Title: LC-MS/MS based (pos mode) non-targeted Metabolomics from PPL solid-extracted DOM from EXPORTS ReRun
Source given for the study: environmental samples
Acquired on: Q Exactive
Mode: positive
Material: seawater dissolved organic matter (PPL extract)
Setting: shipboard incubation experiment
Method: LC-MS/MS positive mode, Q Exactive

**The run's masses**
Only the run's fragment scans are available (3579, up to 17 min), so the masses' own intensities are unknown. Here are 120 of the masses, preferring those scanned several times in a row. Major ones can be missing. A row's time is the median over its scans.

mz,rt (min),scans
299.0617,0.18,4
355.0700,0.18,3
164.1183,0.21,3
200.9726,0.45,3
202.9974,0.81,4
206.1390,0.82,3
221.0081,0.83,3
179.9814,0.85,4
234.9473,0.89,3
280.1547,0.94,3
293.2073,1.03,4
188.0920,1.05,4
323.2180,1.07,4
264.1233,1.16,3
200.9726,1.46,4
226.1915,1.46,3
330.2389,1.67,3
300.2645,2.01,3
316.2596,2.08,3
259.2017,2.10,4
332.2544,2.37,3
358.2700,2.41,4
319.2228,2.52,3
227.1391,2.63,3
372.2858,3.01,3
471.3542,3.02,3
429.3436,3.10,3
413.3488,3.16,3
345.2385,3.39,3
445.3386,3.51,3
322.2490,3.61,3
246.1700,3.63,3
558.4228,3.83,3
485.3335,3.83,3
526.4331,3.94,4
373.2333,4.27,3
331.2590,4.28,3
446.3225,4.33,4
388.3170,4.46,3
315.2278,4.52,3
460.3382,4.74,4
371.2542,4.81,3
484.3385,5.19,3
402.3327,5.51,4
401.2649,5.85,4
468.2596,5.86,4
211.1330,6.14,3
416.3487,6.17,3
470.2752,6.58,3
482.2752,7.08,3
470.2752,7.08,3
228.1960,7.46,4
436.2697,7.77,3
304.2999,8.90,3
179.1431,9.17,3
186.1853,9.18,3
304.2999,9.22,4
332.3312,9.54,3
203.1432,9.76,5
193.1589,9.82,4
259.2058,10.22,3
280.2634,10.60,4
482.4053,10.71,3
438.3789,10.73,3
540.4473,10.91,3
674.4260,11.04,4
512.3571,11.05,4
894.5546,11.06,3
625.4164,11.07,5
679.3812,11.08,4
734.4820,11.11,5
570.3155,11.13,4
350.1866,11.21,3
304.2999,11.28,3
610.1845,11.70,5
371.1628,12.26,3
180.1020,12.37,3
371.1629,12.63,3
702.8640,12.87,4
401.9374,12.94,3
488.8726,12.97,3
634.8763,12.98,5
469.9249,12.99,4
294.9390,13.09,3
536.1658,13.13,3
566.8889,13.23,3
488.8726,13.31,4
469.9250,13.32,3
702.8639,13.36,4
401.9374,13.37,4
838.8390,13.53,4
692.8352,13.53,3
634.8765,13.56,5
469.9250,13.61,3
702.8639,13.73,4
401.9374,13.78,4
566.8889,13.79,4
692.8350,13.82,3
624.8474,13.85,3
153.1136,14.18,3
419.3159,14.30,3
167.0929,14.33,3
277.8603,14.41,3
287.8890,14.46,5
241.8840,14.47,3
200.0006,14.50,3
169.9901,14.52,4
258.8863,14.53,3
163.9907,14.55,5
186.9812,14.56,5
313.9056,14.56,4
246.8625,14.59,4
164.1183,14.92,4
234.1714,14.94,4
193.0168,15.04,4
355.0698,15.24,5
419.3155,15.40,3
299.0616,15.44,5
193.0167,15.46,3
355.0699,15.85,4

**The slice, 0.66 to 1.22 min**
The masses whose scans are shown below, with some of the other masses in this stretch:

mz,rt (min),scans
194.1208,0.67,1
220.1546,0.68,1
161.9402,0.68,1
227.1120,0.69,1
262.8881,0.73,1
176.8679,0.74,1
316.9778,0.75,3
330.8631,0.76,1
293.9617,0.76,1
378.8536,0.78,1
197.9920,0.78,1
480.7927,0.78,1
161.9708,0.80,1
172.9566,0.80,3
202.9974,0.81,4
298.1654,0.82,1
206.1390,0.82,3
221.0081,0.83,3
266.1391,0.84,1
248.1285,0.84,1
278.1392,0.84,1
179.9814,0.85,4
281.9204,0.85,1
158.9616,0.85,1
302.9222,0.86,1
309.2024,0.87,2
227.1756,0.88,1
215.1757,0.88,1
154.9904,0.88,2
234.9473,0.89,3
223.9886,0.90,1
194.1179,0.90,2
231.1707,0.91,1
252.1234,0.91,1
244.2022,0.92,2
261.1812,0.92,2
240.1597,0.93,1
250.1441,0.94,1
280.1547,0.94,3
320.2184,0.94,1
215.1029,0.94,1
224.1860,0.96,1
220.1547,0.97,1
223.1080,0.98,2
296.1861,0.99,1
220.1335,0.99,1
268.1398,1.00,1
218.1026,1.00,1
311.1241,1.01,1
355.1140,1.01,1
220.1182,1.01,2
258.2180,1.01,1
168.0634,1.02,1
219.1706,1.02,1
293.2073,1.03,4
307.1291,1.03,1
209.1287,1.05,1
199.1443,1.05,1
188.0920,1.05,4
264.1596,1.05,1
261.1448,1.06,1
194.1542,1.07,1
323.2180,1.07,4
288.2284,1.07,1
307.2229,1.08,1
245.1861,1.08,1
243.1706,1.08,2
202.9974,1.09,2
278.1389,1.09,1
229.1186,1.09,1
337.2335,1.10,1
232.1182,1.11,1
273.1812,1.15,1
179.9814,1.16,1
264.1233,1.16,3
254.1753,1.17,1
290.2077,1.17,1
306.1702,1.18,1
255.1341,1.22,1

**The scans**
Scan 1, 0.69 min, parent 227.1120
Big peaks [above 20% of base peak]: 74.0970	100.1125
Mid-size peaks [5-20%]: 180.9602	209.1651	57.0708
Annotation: Small ions: 74.0970 C4H12N+.

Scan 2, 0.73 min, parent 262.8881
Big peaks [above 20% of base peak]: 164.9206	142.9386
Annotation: Likely inorganic or metal-containing ion. A better scan would help confirm this.

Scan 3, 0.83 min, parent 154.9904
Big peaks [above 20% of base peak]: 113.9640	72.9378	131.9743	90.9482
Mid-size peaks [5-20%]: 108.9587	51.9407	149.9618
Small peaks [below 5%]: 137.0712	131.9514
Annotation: Likely inorganic or metal-containing ion.

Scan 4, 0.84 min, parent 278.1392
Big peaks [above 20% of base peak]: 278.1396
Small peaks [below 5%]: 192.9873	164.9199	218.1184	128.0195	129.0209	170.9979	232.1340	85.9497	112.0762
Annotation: Best ion formula, uncertain: C15H20NO4+. A better scan would help confirm this.

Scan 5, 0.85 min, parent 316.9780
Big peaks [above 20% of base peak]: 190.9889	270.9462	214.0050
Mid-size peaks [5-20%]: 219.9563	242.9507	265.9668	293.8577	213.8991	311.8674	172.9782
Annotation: Likely inorganic or metal-containing ion.

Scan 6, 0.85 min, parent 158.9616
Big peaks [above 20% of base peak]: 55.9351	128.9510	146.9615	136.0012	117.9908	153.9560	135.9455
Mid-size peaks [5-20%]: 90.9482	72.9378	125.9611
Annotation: Likely salt cluster ion.

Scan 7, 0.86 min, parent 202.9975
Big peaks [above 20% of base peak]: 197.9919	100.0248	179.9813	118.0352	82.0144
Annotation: Likely magnesium adduct ion: MgC4H7N2O4S+.

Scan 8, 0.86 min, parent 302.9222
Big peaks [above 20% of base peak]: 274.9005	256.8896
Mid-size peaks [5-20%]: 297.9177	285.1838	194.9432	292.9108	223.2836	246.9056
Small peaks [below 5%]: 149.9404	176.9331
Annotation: Likely inorganic or metal-containing ion.

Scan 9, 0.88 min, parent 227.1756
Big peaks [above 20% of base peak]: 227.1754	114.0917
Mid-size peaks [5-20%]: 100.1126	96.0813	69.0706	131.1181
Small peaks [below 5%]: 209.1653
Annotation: Ion formula C12H23N2O2+; adduct and structure open.
Annotated peaks: 227.1754 C12H23N2O2+ precursor | 209.1653 C12H21N2O+ (loss of H2O) | 131.1181 C6H15N2O+ (loss of C6H8O) | 114.0917 C6H12NO+ (loss of C6H11NO) | 100.1126 C6H14N+ (loss of C6H9NO2) | 96.0813 C6H10N+ (loss of C6H13NO2) | 69.0706 C5H9+ (loss of C7H14N2O2)

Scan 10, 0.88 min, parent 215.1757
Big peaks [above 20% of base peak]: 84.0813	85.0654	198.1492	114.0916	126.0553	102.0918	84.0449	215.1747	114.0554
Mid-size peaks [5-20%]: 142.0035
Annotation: C11H23N2O2+; most likely C11H22N2O2 as [M+H]+. No structure assigned.
Chance of each structure for C11H22N2O2 [M+H]+: 6-amino-N-(4-oxopentyl)hexanamide, CC(=O)CCCNC(=O)CCCCCN (0.43) | not listed (0.57)
Annotated peaks: 215.1747 C11H23N2O2+ precursor | 198.1492 C11H20NO2+ (loss of NH3) | 114.0916 C6H12NO+ (loss of C5H11NO) | 114.0554 C5H8NO2+ (loss of C6H15N) | 102.0918 C5H12NO+ (loss of C6H11NO) | 85.0654 C5H9O+ (loss of C6H14N2O) | 84.0813 C5H10N+ (loss of C6H13NO2) | 84.0449 C4H6NO+ (loss of C7H17NO)

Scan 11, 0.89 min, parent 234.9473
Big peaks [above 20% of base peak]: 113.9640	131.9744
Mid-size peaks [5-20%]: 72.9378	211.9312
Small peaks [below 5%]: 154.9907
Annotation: Likely inorganic or metal-containing ion.

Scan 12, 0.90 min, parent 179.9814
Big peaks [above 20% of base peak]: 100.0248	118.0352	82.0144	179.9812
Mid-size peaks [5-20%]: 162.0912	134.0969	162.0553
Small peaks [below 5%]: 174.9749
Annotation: Losses from the precursor: SO3 to 100.0248.

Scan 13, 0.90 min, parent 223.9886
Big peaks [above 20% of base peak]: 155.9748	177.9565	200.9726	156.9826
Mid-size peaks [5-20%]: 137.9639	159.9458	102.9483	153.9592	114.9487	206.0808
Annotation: Likely inorganic or metal-containing ion.

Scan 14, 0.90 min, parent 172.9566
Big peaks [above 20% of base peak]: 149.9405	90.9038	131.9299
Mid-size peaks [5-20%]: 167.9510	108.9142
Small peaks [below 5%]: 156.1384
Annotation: Likely inorganic or metal-containing ion.

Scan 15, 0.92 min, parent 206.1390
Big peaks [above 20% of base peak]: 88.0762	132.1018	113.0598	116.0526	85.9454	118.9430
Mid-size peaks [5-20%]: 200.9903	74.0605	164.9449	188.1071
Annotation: C9H20NO4+; most likely C9H19NO4 as [M+H]+. No structure assigned.

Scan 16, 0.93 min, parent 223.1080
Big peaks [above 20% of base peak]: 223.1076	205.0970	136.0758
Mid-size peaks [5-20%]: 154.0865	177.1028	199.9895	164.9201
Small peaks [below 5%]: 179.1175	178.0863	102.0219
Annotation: Best ion formula, uncertain: C11H15N2O3+.
Annotated peaks: 223.1076 C11H15N2O3+ precursor | 205.0970 C11H13N2O2+ (loss of H2O) | 179.1175 C10H15N2O+ (loss of CO2) | 178.0863 C10H12NO2+ (loss of CH3NO) | 177.1028 C10H13N2O+ (loss of CH2O2) | 154.0865 C8H12NO2+ (loss of C3H3NO) | 136.0758 C8H10NO+ (loss of C3H5NO2)

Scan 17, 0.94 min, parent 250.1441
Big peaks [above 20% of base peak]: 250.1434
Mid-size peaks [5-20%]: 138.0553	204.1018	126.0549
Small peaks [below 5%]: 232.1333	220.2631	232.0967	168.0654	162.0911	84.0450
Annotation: Ion formula C14H20NO3+; adduct and structure open.
Annotated peaks: 250.1434 C14H20NO3+ precursor | 232.1333 C14H18NO2+ (loss of H2O) | 204.1018 C12H14NO2+ (loss of C2H6O) | 168.0654 C8H10NO3+ (loss of C6H10) | 162.0911 C10H12NO+ (loss of C4H8O2) | 138.0553 C7H8NO2+ (loss of C7H12O) | 126.0549 C6H8NO2+ (loss of C8H12O) | 84.0450 C4H6NO+ (loss of C10H14O2)

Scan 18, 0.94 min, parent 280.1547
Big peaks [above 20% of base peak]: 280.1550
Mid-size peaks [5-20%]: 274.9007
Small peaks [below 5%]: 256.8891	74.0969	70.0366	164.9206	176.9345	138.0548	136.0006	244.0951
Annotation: Ion formula C15H22NO4+; adduct and structure open. A better scan would help confirm this.

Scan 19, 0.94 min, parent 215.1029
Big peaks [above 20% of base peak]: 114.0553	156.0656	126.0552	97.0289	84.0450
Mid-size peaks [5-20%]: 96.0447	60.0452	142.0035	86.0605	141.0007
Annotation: Ion formula C9H15N2O4+; adduct and structure open.
Annotated peaks: 156.0656 C7H10NO3+ (loss of C2H5NO) | 126.0552 C6H8NO2+ (loss of C3H7NO2) | 114.0553 C5H8NO2+ (loss of C4H7NO2) | 97.0289 C5H5O2+ (loss of C4H10N2O2) | 96.0447 C5H6NO+ (loss of C4H9NO3) | 86.0605 C4H8NO+ (loss of C5H7NO3) | 84.0450 C4H6NO+ (loss of C5H9NO3) | 60.0452 C2H6NO+ (loss of C7H9NO3)

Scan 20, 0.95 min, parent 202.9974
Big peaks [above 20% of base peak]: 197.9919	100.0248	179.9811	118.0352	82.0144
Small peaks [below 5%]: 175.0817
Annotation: Likely magnesium adduct ion: MgC4H7N2O4S+.

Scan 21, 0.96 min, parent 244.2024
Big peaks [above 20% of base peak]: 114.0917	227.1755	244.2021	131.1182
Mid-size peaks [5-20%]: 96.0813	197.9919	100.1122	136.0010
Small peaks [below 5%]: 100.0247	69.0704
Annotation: Ion formula C12H26N3O2+; adduct and structure open.
Annotated peaks: 244.2021 C12H26N3O2+ precursor | 227.1755 C12H23N2O2+ (loss of NH3) | 131.1182 C6H15N2O+ (loss of C6H11NO) | 114.0917 C6H12NO+ (loss of C6H14N2O) | 100.1122 C6H14N+ (loss of C6H12N2O2) | 96.0813 C6H10N+ (loss of C6H16N2O2) | 69.0704 C5H9+ (loss of C7H17N3O2)

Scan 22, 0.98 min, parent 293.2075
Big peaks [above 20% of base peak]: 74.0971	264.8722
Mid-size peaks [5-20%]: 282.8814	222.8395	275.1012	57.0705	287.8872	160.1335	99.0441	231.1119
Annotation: Candidate ion formulas, none certain: C13H29N2O5+ 0.16. Small ions: 160.1335 C8H18NO2+, 99.0441 C5H7O2+, 74.0971 C4H12N+, 57.0705 C4H9+.

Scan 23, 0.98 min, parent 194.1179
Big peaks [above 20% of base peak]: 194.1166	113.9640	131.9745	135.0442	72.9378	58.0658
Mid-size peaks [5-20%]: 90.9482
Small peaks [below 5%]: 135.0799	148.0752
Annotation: C11H16NO2+; most likely C11H16NO2 as [M]+. No structure assigned.

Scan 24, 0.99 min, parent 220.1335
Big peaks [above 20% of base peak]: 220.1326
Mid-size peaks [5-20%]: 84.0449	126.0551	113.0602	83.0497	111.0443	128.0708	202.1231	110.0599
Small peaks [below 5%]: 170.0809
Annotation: Ion formula C13H18NO2+; adduct and structure open.
Annotated peaks: 220.1326 C13H18NO2+ precursor | 202.1231 C13H16NO+ (loss of H2O) | 128.0708 C6H10NO2+ (loss of C7H8) | 126.0551 C6H8NO2+ (loss of C7H10) | 113.0602 C6H9O2+ (loss of C7H9N) | 111.0443 C6H7O2+ (loss of C7H11N) | 110.0599 C6H8NO+ (loss of C7H10O) | 84.0449 C4H6NO+ (loss of C9H12O) | 83.0497 C5H7O+ (loss of C8H11NO)

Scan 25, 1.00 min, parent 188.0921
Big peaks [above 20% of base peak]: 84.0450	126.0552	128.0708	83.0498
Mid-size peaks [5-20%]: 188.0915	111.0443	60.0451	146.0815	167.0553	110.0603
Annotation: Ion formula C8H14NO4+; adduct and structure open. Class: Organooxygen compounds.
Annotated peaks: 188.0915 C8H14NO4+ precursor | 146.0815 C6H12NO3+ (loss of C2H2O) | 128.0708 C6H10NO2+ (loss of C2H4O2) | 126.0552 C6H8NO2+ (loss of C2H6O2) | 111.0443 C6H7O2+ (loss of C2H7NO2) | 110.0603 C6H8NO+ (loss of C2H6O3) | 84.0450 C4H6NO+ (loss of C4H8O3) | 83.0498 C5H7O+ (loss of C3H7NO3) | 60.0451 C2H6NO+ (loss of C6H8O3)

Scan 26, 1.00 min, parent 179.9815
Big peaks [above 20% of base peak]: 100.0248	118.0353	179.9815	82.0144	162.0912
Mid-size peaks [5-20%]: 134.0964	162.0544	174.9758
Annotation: Losses from the precursor: SO3 to 100.0248.

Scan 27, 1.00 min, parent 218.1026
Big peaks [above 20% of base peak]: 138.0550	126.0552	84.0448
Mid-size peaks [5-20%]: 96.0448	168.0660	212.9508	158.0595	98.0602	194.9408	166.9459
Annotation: Ion formula C9H16NO5+; adduct and structure open.
Chance of each structure: COC1C(O)C(CO)OC(O)C1NC(C)=O as [M+H-H2O]+ (0.07) | COCC1OC(O)C(NC(C)=O)C(O)C1O as [M+H-H2O]+ (0.05) | COC1C(CO)OC(O)C(NC(C)=O)C1O as [M+H-H2O]+ (0.04) | COC1C2COC(O2)C(NC(C)=O)C1O as [M+H]+ (0.03) | not listed (0.81)
Annotated peaks: 168.0660 C8H10NO3+ | 138.0550 C7H8NO2+ | 126.0552 C6H8NO2+ (loss of C3H8O3) | 98.0602 C5H8NO+ (loss of C4H8O4) | 96.0448 C5H6NO+ (loss of C4H10O4) | 84.0448 C4H6NO+ (loss of C5H10O4)

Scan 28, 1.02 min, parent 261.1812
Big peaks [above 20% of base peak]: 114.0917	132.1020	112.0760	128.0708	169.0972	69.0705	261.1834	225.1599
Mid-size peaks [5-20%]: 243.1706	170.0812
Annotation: C12H25N2O4+; most likely C12H24N2O4 as [M+H]+. No structure assigned.
Annotated peaks: 261.1834 C12H25N2O4+ precursor | 243.1706 C12H23N2O3+ (loss of H2O) | 225.1599 C12H21N2O2+ (loss of 2 H2O) | 132.1020 C6H14NO2+ (loss of C6H11NO2) | 128.0708 C6H10NO2+ (loss of C6H15NO2) | 114.0917 C6H12NO+ (loss of C6H13NO3) | 112.0760 C6H10NO+ (loss of C6H15NO3) | 69.0705 C5H9+ (loss of C7H16N2O4)

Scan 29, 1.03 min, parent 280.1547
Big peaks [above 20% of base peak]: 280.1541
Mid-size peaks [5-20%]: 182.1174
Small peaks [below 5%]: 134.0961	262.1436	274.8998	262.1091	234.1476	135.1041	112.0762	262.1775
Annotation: Ion formula C15H22NO4+; adduct and structure open.
Annotated peaks: 280.1541 C15H22NO4+ precursor | 262.1436 C15H20NO3+ (loss of H2O) | 182.1174 C10H16NO2+ (loss of C5H6O2) | 135.1041 C9H13N+• | 134.0961 C9H12N+ (loss of C6H10O4) | 112.0762 C6H10NO+ (loss of C9H12O3)

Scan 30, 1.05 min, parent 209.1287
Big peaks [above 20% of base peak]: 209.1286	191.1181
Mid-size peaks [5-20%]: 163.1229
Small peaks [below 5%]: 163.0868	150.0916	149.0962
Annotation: Ion formula C11H17N2O2+; adduct and structure open.
Annotated peaks: 209.1286 C11H17N2O2+ precursor | 191.1181 C11H15N2O+ (loss of H2O) | 163.1229 C10H15N2+ (loss of CH2O2) | 163.0868 C9H11N2O+ (loss of C2H6O) | 150.0916 C9H12NO+ (loss of C2H5NO) | 149.0962 C10H13O+ (loss of CH4N2O)

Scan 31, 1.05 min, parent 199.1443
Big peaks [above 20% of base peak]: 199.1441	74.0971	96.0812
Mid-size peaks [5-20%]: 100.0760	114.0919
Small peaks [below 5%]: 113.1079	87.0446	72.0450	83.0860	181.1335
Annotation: Ion formula C10H19N2O2+; adduct and structure open.
Annotated peaks: 199.1441 C10H19N2O2+ precursor | 181.1335 C10H17N2O+ (loss of H2O) | 114.0919 C6H12NO+ (loss of C4H7NO) | 113.1079 C6H13N2+ (loss of C4H6O2) | 100.0760 C5H10NO+ (loss of C5H9NO) | 96.0812 C6H10N+ (loss of C4H9NO2) | 87.0446 C4H7O2+ (loss of C6H12N2) | 83.0860 C6H11+ (loss of C4H8N2O2) | 74.0971 C4H12N+ (loss of C6H7NO2) | 72.0450 C3H6NO+ (loss of C7H13NO)

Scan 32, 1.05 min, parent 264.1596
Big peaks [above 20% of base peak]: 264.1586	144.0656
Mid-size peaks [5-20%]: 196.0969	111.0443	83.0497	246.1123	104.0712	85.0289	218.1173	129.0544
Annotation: Ion formula C15H22NO3+; adduct and structure open.
Annotated peaks: 264.1586 C15H22NO3+ precursor | 218.1173 C13H16NO2+ (loss of C2H6O) | 196.0969 C10H14NO3+ (loss of C5H8) | 144.0656 C6H10NO3+ (loss of C9H12) | 129.0544 C6H9O3+ (loss of C9H13N) | 111.0443 C6H7O2+ (loss of C9H15NO) | 104.0712 C4H10NO2+ (loss of C11H12O) | 85.0289 C4H5O2+ (loss of C11H17NO) | 83.0497 C5H7O+ (loss of C10H15NO2)

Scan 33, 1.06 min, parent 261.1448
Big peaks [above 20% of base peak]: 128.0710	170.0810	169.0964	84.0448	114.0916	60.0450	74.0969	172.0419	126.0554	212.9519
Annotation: C11H21N2O5+; most likely C11H20N2O5 as [M+H]+. No structure assigned.
Annotated peaks: 170.0810 C8H12NO3+ (loss of C3H9NO2) | 128.0710 C6H10NO2+ (loss of C5H11NO3) | 126.0554 C6H8NO2+ (loss of C5H13NO3) | 114.0916 C6H12NO+ (loss of C5H9NO4) | 84.0448 C4H6NO+ (loss of C7H15NO4) | 74.0969 C4H12N+ (loss of C7H9NO5) | 60.0450 C2H6NO+

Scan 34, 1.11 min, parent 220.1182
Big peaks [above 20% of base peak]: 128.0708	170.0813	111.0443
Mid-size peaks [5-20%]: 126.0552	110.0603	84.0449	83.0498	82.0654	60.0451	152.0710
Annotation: C9H18NO5+; most likely C9H17NO5 as [M+H]+. No structure assigned.
Annotated peaks: 170.0813 C8H12NO3+ | 152.0710 C8H10NO2+ | 128.0708 C6H10NO2+ (loss of C3H8O3) | 126.0552 C6H8NO2+ | 111.0443 C6H7O2+ | 110.0603 C6H8NO+ | 84.0449 C4H6NO+ (loss of C5H12O4) | 83.0498 C5H7O+ (loss of C4H11NO4) | 82.0654 C5H8N+ (loss of C4H10O5) | 60.0451 C2H6NO+ (loss of C7H12O4)

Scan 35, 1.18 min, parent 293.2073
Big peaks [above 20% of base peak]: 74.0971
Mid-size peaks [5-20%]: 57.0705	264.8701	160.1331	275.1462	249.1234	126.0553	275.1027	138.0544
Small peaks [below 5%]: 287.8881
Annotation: Best ion formula, uncertain: C13H29N2O5+. This ion alone may not settle the call.
Annotated peaks: 160.1331 C8H18NO2+ (loss of C5H11NO3) | 138.0544 C7H8NO2+ | 126.0553 C6H8NO2+ | 74.0971 C4H12N+ | 57.0705 C4H9+

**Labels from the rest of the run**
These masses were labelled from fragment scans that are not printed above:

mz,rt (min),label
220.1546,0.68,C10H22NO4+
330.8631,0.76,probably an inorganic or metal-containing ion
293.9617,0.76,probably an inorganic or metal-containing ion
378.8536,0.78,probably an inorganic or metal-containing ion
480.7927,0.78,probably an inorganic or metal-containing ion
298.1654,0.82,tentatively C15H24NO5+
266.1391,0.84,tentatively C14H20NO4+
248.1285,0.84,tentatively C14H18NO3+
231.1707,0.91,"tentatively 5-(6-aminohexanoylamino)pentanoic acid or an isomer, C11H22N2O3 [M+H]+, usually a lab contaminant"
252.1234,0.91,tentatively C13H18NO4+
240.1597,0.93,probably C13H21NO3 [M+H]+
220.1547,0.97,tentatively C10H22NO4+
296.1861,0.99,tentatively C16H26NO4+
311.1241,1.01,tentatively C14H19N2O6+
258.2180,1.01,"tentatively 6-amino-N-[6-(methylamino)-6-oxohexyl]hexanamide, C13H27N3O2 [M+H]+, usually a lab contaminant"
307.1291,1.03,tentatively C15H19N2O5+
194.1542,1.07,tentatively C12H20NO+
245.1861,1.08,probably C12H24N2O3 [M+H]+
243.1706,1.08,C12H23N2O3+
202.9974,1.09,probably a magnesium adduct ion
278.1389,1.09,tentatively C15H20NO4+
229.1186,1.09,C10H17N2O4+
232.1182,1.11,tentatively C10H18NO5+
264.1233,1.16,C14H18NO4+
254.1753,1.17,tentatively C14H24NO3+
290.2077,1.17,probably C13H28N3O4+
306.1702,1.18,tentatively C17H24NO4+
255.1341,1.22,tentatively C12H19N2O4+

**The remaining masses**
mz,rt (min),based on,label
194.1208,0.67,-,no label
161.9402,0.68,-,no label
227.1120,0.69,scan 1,no label
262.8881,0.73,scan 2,probably an inorganic or metal-containing ion
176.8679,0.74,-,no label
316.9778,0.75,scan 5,probably an inorganic or metal-containing ion
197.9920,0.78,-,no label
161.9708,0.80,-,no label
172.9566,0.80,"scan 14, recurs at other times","probably an inorganic or metal-containing ion (perhaps background, or a peak's tail)"
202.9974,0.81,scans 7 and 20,probably a magnesium adduct ion
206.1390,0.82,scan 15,probably C9H19NO4 [M+H]+
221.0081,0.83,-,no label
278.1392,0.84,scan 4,tentatively C15H20NO4+
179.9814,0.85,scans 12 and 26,no label
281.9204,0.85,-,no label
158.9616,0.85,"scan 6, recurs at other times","probably a salt cluster ion (perhaps background, or a peak's tail)"
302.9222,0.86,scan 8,probably an inorganic or metal-containing ion
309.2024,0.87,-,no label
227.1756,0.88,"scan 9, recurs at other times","C12H23N2O2+ (perhaps background, or a peak's tail)"
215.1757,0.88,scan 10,probably C11H22N2O2 [M+H]+
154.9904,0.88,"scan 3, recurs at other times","probably an inorganic or metal-containing ion (perhaps background, or a peak's tail)"
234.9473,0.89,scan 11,probably an inorganic or metal-containing ion
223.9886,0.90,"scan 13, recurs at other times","probably an inorganic or metal-containing ion (perhaps background, or a peak's tail)"
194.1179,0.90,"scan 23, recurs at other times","probably C11H16NO2 [M]+ (perhaps background, or a peak's tail)"
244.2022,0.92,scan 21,C12H26N3O2+
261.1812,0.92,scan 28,probably C12H24N2O4 [M+H]+
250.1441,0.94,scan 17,C14H20NO3+
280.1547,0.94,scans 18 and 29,probably C15H22NO4+
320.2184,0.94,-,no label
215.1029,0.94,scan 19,C9H15N2O4+
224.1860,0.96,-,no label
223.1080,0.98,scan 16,tentatively C11H15N2O3+
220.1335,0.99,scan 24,C13H18NO2+
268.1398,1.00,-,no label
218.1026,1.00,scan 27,C9H16NO5+
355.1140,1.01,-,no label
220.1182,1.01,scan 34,probably C9H17NO5 [M+H]+
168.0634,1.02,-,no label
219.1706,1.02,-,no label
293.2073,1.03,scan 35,tentatively C13H29N2O5+
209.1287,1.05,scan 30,C11H17N2O2+
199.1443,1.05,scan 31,C10H19N2O2+
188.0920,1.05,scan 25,C8H14NO4+
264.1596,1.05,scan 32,C15H22NO3+
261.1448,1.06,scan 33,probably C11H20N2O5 [M+H]+
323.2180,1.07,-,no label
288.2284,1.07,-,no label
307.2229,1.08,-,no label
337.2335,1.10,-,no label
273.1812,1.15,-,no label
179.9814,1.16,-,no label